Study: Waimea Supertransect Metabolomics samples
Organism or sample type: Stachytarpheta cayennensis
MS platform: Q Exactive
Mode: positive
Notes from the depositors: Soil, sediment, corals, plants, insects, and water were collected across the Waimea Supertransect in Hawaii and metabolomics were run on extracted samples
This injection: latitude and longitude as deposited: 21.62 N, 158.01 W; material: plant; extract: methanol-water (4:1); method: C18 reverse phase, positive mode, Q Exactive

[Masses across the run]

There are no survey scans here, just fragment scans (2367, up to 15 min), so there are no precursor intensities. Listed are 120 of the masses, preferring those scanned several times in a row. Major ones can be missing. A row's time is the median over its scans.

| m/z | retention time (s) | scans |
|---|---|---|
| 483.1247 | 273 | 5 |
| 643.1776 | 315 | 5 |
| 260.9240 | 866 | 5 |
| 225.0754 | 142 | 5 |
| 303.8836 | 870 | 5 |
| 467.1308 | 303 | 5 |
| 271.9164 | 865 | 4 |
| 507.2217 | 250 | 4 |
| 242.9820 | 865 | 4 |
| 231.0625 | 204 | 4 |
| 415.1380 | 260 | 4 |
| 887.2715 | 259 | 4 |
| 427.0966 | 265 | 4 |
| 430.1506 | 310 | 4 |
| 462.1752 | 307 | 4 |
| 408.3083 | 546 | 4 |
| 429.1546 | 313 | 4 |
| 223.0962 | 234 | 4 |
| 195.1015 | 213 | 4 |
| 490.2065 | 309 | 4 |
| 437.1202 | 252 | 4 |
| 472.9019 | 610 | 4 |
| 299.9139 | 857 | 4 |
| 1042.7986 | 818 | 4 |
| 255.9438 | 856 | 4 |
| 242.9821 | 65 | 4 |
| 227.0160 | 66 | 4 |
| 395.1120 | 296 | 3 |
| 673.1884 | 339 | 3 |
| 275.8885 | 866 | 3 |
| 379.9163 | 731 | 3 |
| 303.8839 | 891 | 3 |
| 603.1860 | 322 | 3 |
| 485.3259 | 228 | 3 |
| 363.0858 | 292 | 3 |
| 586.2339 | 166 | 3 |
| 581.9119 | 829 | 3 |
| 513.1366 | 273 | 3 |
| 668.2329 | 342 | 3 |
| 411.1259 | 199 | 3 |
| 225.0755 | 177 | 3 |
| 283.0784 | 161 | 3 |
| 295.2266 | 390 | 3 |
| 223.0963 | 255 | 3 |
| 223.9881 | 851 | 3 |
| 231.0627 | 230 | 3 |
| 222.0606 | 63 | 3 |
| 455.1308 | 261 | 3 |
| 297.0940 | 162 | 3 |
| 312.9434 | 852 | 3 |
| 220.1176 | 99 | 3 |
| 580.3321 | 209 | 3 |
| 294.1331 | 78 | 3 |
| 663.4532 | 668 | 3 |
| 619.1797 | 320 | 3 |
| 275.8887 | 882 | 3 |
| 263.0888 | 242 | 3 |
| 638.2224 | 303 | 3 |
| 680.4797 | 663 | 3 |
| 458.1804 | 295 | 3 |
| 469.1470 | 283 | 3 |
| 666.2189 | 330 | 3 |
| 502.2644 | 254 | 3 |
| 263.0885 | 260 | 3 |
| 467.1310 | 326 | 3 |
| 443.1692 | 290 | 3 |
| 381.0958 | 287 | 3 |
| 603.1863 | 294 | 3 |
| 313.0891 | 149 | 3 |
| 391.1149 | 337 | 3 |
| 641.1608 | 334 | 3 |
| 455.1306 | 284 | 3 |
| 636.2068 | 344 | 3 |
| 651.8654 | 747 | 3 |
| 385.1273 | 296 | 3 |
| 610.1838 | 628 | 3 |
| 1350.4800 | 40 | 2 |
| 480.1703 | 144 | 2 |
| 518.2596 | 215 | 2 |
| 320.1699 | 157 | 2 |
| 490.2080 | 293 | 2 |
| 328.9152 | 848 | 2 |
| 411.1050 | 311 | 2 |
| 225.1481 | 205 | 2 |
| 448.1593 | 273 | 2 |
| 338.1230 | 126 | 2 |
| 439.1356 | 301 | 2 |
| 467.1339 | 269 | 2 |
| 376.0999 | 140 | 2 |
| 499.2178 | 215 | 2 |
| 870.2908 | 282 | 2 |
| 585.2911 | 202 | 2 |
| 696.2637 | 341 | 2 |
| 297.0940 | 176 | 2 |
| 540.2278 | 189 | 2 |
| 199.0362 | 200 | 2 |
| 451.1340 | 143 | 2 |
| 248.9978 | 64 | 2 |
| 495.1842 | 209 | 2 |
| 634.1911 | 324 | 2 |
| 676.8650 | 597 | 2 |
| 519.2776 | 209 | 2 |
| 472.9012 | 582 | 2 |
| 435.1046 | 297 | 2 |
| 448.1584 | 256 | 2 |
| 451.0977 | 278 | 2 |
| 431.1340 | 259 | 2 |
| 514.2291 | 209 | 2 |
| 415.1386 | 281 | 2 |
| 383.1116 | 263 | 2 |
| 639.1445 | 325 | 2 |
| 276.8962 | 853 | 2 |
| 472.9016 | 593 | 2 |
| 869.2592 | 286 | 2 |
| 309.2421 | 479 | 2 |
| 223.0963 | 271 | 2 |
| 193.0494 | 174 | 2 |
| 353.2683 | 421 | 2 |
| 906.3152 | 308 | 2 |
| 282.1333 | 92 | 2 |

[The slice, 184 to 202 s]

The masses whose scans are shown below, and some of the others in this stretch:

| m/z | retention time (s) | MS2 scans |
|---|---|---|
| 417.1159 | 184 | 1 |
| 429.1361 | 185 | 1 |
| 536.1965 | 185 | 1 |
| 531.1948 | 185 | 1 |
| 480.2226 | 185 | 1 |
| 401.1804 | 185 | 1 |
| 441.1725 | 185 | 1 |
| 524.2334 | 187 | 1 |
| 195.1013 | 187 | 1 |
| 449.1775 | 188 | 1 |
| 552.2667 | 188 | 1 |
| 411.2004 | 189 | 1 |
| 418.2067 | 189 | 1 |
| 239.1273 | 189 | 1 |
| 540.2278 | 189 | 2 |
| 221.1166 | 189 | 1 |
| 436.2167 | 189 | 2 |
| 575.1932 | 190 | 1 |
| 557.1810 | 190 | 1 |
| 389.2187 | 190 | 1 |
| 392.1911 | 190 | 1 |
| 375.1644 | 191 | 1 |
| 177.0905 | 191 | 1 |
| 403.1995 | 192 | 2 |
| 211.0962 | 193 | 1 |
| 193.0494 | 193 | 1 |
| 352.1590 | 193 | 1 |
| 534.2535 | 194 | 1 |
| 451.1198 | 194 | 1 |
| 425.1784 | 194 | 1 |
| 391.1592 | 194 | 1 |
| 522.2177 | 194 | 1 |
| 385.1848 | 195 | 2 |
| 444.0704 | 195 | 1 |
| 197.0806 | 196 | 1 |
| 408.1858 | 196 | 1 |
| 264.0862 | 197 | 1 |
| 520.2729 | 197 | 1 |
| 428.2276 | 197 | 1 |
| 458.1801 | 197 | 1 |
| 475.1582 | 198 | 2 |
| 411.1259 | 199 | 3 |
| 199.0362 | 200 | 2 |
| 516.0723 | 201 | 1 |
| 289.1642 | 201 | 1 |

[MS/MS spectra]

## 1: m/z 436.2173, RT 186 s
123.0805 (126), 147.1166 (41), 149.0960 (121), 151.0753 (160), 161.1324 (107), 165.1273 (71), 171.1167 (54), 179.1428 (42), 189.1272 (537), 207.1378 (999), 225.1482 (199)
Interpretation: Likely formula C19H30O10 ([M+NH4]+, ion C19H34NO10+). Confidence 0.98.
Peaks: 123.0805 C8H11O+ | 147.1166 C11H15+ | 149.0960 C10H13O+ | 151.0753 C9H11O2+ | 161.1324 C12H17+ | 165.1273 C11H17O+ | 171.1167 C13H15+ | 179.1428 C12H19O+ | 189.1272 C13H17O+ | 207.1378 C13H19O2+ | 225.1482 C13H21O3+

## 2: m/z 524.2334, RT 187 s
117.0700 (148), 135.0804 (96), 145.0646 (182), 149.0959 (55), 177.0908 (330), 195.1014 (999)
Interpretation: Likely formula C22H34O13 ([M+NH4]+, ion C22H38NO13+). Confidence 0.99.
Peaks: 117.0700 C9H9+ | 135.0804 C9H11O+ | 145.0646 C10H9O+ | 149.0959 C10H13O+ | 177.0908 C11H13O2+ | 195.1014 C11H15O3+

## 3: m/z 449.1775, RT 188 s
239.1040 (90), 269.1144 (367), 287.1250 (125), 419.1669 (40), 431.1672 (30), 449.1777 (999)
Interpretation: Likely formula C21H30O9 ([M+Na]+, ion C21H30NaO9+). Confidence 0.98.
Peaks: 239.1040 C14H16NaO2+ | 269.1144 C15H18NaO3+ | 287.1250 C15H20NaO4+ | 419.1669 C20H28NaO8+ (loss of CH2O) | 431.1672 C21H28NaO8+ (loss of H2O) | 449.1777 C21H30NaO9+ precursor

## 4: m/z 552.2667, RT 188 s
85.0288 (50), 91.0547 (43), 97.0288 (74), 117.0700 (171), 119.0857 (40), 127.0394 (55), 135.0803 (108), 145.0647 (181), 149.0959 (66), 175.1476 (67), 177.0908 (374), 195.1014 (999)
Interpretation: Likely formula C24H38O13 ([M+NH4]+, ion C24H42NO13+). Confidence 0.90.
Peaks: 85.0288 C4H5O2+ | 91.0547 C7H7+ | 97.0288 C5H5O2+ | 117.0700 C9H9+ | 119.0857 C9H11+ | 127.0394 C6H7O3+ | 135.0803 C9H11O+ | 145.0647 C10H9O+ | 149.0959 C10H13O+ | 175.1476 C13H19+ | 177.0908 C11H13O2+ | 195.1014 C11H15O3+

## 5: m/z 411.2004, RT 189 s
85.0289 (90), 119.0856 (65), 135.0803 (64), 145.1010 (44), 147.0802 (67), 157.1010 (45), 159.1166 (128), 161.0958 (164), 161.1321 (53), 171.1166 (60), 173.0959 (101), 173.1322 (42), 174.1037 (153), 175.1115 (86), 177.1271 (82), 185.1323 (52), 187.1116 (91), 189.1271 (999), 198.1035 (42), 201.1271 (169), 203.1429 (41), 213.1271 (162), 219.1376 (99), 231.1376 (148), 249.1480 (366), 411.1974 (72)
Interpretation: Likely formula C21H30O8 ([M+H]+, ion C21H31O8+). Confidence 0.77.
Peaks: 85.0289 C4H5O2+ | 119.0856 C9H11+ | 135.0803 C9H11O+ | 145.1010 C11H13+ | 147.0802 C10H11O+ | 157.1010 C12H13+ | 159.1166 C12H15+ | 161.0958 C11H13O+ | 161.1321 C12H17+ | 171.1166 C13H15+ | 173.0959 C12H13O+ | 173.1322 C13H17+ | 174.1037 C12H14O+• | 175.1115 C12H15O+ | 177.1271 C12H17O+ | 185.1323 C14H17+ | 187.1116 C13H15O+ | 189.1271 C13H17O+ | 201.1271 C14H17O+ | 203.1429 C14H19O+ | 213.1271 C15H17O+ | 219.1376 C14H19O2+ | 231.1376 C15H19O2+ | 249.1480 C15H21O3+ | 411.1974 C21H31O8+ precursor

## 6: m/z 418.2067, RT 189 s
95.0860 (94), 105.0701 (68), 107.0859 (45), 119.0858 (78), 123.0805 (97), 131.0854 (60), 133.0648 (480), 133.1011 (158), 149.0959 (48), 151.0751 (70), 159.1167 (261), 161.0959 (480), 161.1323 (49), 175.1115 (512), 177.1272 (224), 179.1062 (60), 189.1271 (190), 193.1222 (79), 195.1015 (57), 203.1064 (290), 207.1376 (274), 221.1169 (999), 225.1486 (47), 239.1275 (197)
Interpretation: Likely formula C19H28O9 ([M+NH4]+, ion C19H32NO9+). Confidence 0.97.
Peaks: 95.0860 C7H11+ | 105.0701 C8H9+ | 107.0859 C8H11+ | 119.0858 C9H11+ | 123.0805 C8H11O+ | 131.0854 C10H11+ | 133.0648 C9H9O+ | 133.1011 C10H13+ | 149.0959 C10H13O+ | 151.0751 C9H11O2+ | 159.1167 C12H15+ | 161.0959 C11H13O+ | 161.1323 C12H17+ | 175.1115 C12H15O+ | 177.1272 C12H17O+ | 179.1062 C11H15O2+ | 189.1271 C13H17O+ | 193.1222 C12H17O2+ | 195.1015 C11H15O3+ | 203.1064 C13H15O2+ | 207.1376 C13H19O2+ | 221.1169 C13H17O3+ | 225.1486 C13H21O3+ | 239.1275 C13H19O4+

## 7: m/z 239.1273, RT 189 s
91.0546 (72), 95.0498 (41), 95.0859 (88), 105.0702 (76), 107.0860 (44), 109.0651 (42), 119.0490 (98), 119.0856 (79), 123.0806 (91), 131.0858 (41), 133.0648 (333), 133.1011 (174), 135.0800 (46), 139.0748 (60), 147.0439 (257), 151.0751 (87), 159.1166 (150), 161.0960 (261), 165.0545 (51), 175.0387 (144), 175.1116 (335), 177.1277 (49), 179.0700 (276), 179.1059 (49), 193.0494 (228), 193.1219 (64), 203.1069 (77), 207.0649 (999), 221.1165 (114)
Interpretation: The ion is C13H19O4+.

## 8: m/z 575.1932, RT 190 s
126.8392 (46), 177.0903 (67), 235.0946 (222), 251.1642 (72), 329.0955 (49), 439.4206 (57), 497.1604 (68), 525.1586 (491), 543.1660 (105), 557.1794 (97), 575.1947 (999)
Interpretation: Ion formula probably C23H36NaO15+. This scan alone may not settle the call. Confidence 0.76.
Peaks: 177.0903 C11H13O2+ | 235.0946 C11H16NaO4+ | 251.1642 C15H23O3+ | 575.1947 C23H36NaO15+ precursor

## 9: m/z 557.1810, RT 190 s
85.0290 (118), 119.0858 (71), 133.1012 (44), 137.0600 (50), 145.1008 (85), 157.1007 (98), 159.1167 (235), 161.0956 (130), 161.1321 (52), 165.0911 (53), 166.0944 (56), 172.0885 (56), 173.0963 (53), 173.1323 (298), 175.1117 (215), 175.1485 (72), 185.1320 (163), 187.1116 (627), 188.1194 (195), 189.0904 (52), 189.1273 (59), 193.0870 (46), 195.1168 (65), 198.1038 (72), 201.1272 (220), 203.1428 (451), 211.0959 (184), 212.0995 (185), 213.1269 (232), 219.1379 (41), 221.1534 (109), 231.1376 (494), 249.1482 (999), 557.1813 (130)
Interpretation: Level 4: C23H23F2N10O5+.
Peaks: 85.0290 C4H5O2+ | 119.0858 C9H11+ | 133.1012 C10H13+ | 137.0600 C8H9O2+ | 145.1008 C11H13+ | 159.1167 C12H15+ | 161.1321 C12H17+ | 165.0911 C10H13O2+ | 173.1323 C13H17+ | 175.1117 C12H15O+ | 175.1485 C13H19+ | 189.1273 C13H17O+ | 203.1428 C14H19O+ | 219.1379 C14H19O2+ | 557.1813 C23H23F2N10O5+ precursor

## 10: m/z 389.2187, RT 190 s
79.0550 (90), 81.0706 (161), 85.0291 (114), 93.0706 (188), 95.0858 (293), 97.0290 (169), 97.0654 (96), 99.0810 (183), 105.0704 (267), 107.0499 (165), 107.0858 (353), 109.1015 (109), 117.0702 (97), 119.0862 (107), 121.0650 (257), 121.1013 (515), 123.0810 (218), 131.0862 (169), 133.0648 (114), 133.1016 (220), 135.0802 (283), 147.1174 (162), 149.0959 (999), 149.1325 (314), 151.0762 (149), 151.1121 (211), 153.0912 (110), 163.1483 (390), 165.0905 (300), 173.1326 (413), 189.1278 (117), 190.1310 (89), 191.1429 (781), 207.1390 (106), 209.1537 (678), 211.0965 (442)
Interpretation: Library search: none. No confident formula. Low-mass fragments fit 173.1326 C13H17+, 163.1483 C12H19+, 153.0912 C9H13O2+, 151.1121 C10H15O+, 149.1325 C11H17+, 149.0959 C10H13O+, 147.1174 C11H15+, 135.0802 C9H11O+, 133.1016 C10H13+, 131.0862 C10H11+, 123.0810 C8H11O+, 121.1013 C9H13+, 121.0650 C8H9O+, 119.0862 C9H11+, 117.0702 C9H9+, 109.1015 C8H13+, 107.0858 C8H11+, 105.0704 C8H9+, 99.0810 C6H11O+, 97.0654 C6H9O+, 97.0290 C5H5O2+, 95.0858 C7H11+.

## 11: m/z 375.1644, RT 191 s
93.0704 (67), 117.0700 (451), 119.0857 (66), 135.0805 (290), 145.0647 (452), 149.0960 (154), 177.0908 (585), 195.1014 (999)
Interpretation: Likely formula C17H26O9 ([M+H]+, ion C17H27O9+). Confidence 0.84.
Peaks: 93.0704 C7H9+ | 117.0700 C9H9+ | 119.0857 C9H11+ | 135.0805 C9H11O+ | 145.0647 C10H9O+ | 149.0960 C10H13O+ | 177.0908 C11H13O2+ | 195.1014 C11H15O3+

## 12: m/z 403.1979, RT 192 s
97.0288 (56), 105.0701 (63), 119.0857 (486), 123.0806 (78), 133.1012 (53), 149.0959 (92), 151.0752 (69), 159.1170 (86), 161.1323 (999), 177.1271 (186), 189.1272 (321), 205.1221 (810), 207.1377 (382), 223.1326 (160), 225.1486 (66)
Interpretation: The ion is C19H31O9+. Confidence 0.98.
Peaks: 97.0288 C5H5O2+ | 105.0701 C8H9+ | 119.0857 C9H11+ | 123.0806 C8H11O+ | 133.1012 C10H13+ | 149.0959 C10H13O+ | 151.0752 C9H11O2+ | 159.1170 C12H15+ | 161.1323 C12H17+ | 177.1271 C12H17O+ | 189.1272 C13H17O+ | 205.1221 C13H17O2+ | 207.1377 C13H19O2+ | 223.1326 C13H19O3+ | 225.1486 C13H21O3+

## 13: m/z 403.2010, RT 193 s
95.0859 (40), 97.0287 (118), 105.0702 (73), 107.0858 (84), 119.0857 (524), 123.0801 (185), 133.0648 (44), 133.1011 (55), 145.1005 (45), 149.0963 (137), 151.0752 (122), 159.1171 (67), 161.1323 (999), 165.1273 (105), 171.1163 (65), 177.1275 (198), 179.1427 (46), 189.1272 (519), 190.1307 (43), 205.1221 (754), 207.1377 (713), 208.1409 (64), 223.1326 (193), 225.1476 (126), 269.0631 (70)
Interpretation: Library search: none. No confident formula. Low-mass fragments fit 165.1273 C11H17O+, 161.1323 C12H17+, 159.1171 C12H15+, 149.0963 C10H13O+, 133.1011 C10H13+, 123.0801 C8H11O+, 119.0857 C9H11+, 107.0858 C8H11+, 105.0702 C8H9+, 97.0287 C5H5O2+.

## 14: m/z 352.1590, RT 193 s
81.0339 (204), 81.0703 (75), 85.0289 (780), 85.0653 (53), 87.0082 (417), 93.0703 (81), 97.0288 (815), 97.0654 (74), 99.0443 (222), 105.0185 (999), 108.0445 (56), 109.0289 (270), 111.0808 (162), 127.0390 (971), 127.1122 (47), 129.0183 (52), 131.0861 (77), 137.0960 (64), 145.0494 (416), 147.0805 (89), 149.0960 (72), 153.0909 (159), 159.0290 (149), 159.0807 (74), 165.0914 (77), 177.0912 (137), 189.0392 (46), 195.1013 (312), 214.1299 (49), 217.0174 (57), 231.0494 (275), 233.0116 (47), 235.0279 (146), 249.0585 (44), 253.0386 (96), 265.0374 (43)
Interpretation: Likely formula C14H22O9 ([M+NH4]+, ion C14H26NO9+). Confidence 0.98.
Peaks: 81.0339 C5H5O+ | 81.0703 C6H9+ | 85.0289 C4H5O2+ | 85.0653 C5H9O+ | 87.0082 C3H3O3+ | 93.0703 C7H9+ | 97.0288 C5H5O2+ | 97.0654 C6H9O+ | 99.0443 C5H7O2+ | 105.0185 C3H5O4+ | 109.0289 C6H5O2+ | 111.0808 C7H11O+ | 127.0390 C6H7O3+ | 127.1122 C8H15O+ | 129.0183 C5H5O4+ | 131.0861 C10H11+ | 137.0960 C9H13O+ | 145.0494 C6H9O4+ | 147.0805 C10H11O+ | 149.0960 C10H13O+ | 153.0909 C9H13O2+ | 159.0290 C6H7O5+ | 159.0807 C11H11O+ | 165.0914 C10H13O2+ | 177.0912 C11H13O2+ | 189.0392 C7H9O6+ | 195.1013 C11H15O3+

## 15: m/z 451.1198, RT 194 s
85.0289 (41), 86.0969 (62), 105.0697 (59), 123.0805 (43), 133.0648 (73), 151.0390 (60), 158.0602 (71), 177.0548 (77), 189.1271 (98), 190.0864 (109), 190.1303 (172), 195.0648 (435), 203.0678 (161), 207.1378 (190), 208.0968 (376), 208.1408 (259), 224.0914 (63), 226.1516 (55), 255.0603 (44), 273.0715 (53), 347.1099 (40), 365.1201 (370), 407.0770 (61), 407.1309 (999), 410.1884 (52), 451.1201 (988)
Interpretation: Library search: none. No confident formula. Neutral losses: CO2 to 407.1309, C3H2O3 to 365.1201. Low-mass fragments fit 105.0697 C8H9+, 86.0969 C5H12N+.

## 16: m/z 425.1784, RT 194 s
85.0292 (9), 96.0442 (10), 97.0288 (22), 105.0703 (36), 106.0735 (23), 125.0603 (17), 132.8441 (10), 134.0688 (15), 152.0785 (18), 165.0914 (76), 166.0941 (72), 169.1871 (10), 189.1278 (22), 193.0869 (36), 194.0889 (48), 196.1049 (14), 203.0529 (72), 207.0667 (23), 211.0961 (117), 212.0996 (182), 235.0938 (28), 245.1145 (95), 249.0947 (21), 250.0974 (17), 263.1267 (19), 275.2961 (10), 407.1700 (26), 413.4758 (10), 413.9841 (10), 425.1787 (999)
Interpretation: Likely formula C19H30O9 ([M+Na]+, ion C19H30NaO9+). This scan alone may not settle the call. Confidence 0.86.
Peaks: 85.0292 C4H5O2+ | 97.0288 C5H5O2+ | 105.0703 C8H9+ | 125.0603 C7H9O2+ | 165.0914 C10H13O2+ | 189.1278 C13H17O+ | 193.0869 C11H13O3+ | 203.0529 C6H12NaO6+ | 211.0961 C11H15O4+ | 235.0938 C11H16NaO4+ | 245.1145 C13H18NaO3+ | 249.0947 C8H18NaO7+ | 263.1267 C13H20NaO4+ | 425.1787 C19H30NaO9+ precursor

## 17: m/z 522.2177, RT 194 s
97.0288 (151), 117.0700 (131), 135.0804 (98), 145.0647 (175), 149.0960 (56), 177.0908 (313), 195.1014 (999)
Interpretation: Likely formula C22H32O13 ([M+NH4]+, ion C22H36NO13+). Confidence 0.98.
Peaks: 97.0288 C5H5O2+ | 117.0700 C9H9+ | 135.0804 C9H11O+ | 145.0647 C10H9O+ | 149.0960 C10H13O+ | 177.0908 C11H13O2+ | 195.1014 C11H15O3+

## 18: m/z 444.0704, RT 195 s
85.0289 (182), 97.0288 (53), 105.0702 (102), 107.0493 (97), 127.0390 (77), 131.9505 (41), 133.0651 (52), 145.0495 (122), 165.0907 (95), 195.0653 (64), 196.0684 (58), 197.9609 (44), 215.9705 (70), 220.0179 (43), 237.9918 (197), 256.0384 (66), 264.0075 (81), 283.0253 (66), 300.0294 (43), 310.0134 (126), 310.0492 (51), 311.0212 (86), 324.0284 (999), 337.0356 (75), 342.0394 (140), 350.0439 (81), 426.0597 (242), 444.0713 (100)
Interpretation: Likely iron adduct ion: FeC17H24O10+. Confidence 0.55.

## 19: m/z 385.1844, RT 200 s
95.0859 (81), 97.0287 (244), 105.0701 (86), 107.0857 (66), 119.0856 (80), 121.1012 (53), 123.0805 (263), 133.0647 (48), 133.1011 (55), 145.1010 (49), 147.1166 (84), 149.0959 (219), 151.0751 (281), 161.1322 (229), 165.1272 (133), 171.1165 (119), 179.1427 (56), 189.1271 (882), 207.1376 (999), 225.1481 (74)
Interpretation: Likely formula C19H28O8 ([M+H]+, ion C19H29O8+). Confidence 0.75.
Peaks: 95.0859 C7H11+ | 97.0287 C5H5O2+ | 105.0701 C8H9+ | 107.0857 C8H11+ | 119.0856 C9H11+ | 121.1012 C9H13+ | 123.0805 C8H11O+ | 133.0647 C9H9O+ | 133.1011 C10H13+ | 145.1010 C11H13+ | 147.1166 C11H15+ | 149.0959 C10H13O+ | 151.0751 C9H11O2+ | 161.1322 C12H17+ | 165.1272 C11H17O+ | 171.1165 C13H15+ | 179.1427 C12H19O+ | 189.1271 C13H17O+ | 207.1376 C13H19O2+ | 225.1481 C13H21O3+

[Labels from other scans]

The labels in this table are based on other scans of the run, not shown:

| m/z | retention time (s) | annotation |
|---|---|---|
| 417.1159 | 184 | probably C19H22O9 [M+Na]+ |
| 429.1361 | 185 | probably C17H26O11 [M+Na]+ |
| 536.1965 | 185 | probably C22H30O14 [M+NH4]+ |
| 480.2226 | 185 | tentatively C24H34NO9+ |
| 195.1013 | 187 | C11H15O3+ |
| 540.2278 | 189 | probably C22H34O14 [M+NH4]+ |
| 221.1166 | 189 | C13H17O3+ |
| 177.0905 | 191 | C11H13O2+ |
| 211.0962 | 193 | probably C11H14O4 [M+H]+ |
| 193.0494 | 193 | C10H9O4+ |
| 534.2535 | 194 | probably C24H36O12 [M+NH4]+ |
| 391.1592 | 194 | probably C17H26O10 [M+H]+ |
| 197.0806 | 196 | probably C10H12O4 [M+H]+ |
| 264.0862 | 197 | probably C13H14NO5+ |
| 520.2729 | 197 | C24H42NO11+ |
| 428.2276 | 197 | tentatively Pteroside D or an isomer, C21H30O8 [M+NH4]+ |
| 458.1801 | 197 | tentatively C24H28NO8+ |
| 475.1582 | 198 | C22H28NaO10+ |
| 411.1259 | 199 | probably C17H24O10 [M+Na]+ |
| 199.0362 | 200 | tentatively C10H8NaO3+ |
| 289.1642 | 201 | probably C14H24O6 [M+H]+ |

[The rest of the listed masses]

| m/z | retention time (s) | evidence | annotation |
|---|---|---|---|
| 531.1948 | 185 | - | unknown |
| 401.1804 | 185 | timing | probably [M+H-H2O]+ of the molecule that gives 436.2167 (C19H30O10) |
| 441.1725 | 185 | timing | probably [M+Na]+ of the molecule that gives 436.2167 (C19H30O10) |
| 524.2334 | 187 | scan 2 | probably C22H34O13 [M+NH4]+ |
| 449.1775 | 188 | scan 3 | probably C21H30O9 [M+Na]+ |
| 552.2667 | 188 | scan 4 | probably C24H38O13 [M+NH4]+ |
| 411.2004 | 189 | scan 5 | probably C21H30O8 [M+H]+ |
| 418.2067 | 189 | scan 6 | probably C19H28O9 [M+NH4]+ |
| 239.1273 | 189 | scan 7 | probably C13H19O4+ |
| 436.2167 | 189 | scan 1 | probably C19H30O10 [M+NH4]+ |
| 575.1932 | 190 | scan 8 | tentatively C23H36NaO15+ |
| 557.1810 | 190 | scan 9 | C23H23F2N10O5+ |
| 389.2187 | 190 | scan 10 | unknown |
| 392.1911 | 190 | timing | probably [M+NH4]+ of the molecule that gives 375.1644 (C17H26O9) |
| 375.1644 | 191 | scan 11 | probably C17H26O9 [M+H]+ |
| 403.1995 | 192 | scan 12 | C19H31O9+ |
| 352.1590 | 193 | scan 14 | probably C14H22O9 [M+NH4]+ |
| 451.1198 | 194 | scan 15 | unknown |
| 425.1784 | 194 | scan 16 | probably C19H30O9 [M+Na]+ |
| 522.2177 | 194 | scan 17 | probably C22H32O13 [M+NH4]+ |
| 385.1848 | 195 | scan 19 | probably C19H28O8 [M+H]+ |
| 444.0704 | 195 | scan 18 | probably an iron adduct ion |
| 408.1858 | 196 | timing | probably [M+NH4]+ of the molecule that gives 391.1592 (C17H26O10) |
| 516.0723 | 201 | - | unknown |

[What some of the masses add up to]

- At 189 s, 3 masses probably come from one molecule, C19H30O10: 436.2167 [M+NH4]+, 441.1725 [M+Na]+ and 401.1804 [M+H-H2O]+.
- At 191 s, 2 masses probably come from one molecule, C17H26O9: 375.1644 [M+H]+ and 392.1911 [M+NH4]+.
- At 194 s, 2 masses probably come from one molecule, C17H26O10: 391.1592 [M+H]+ and 408.1858 [M+NH4]+.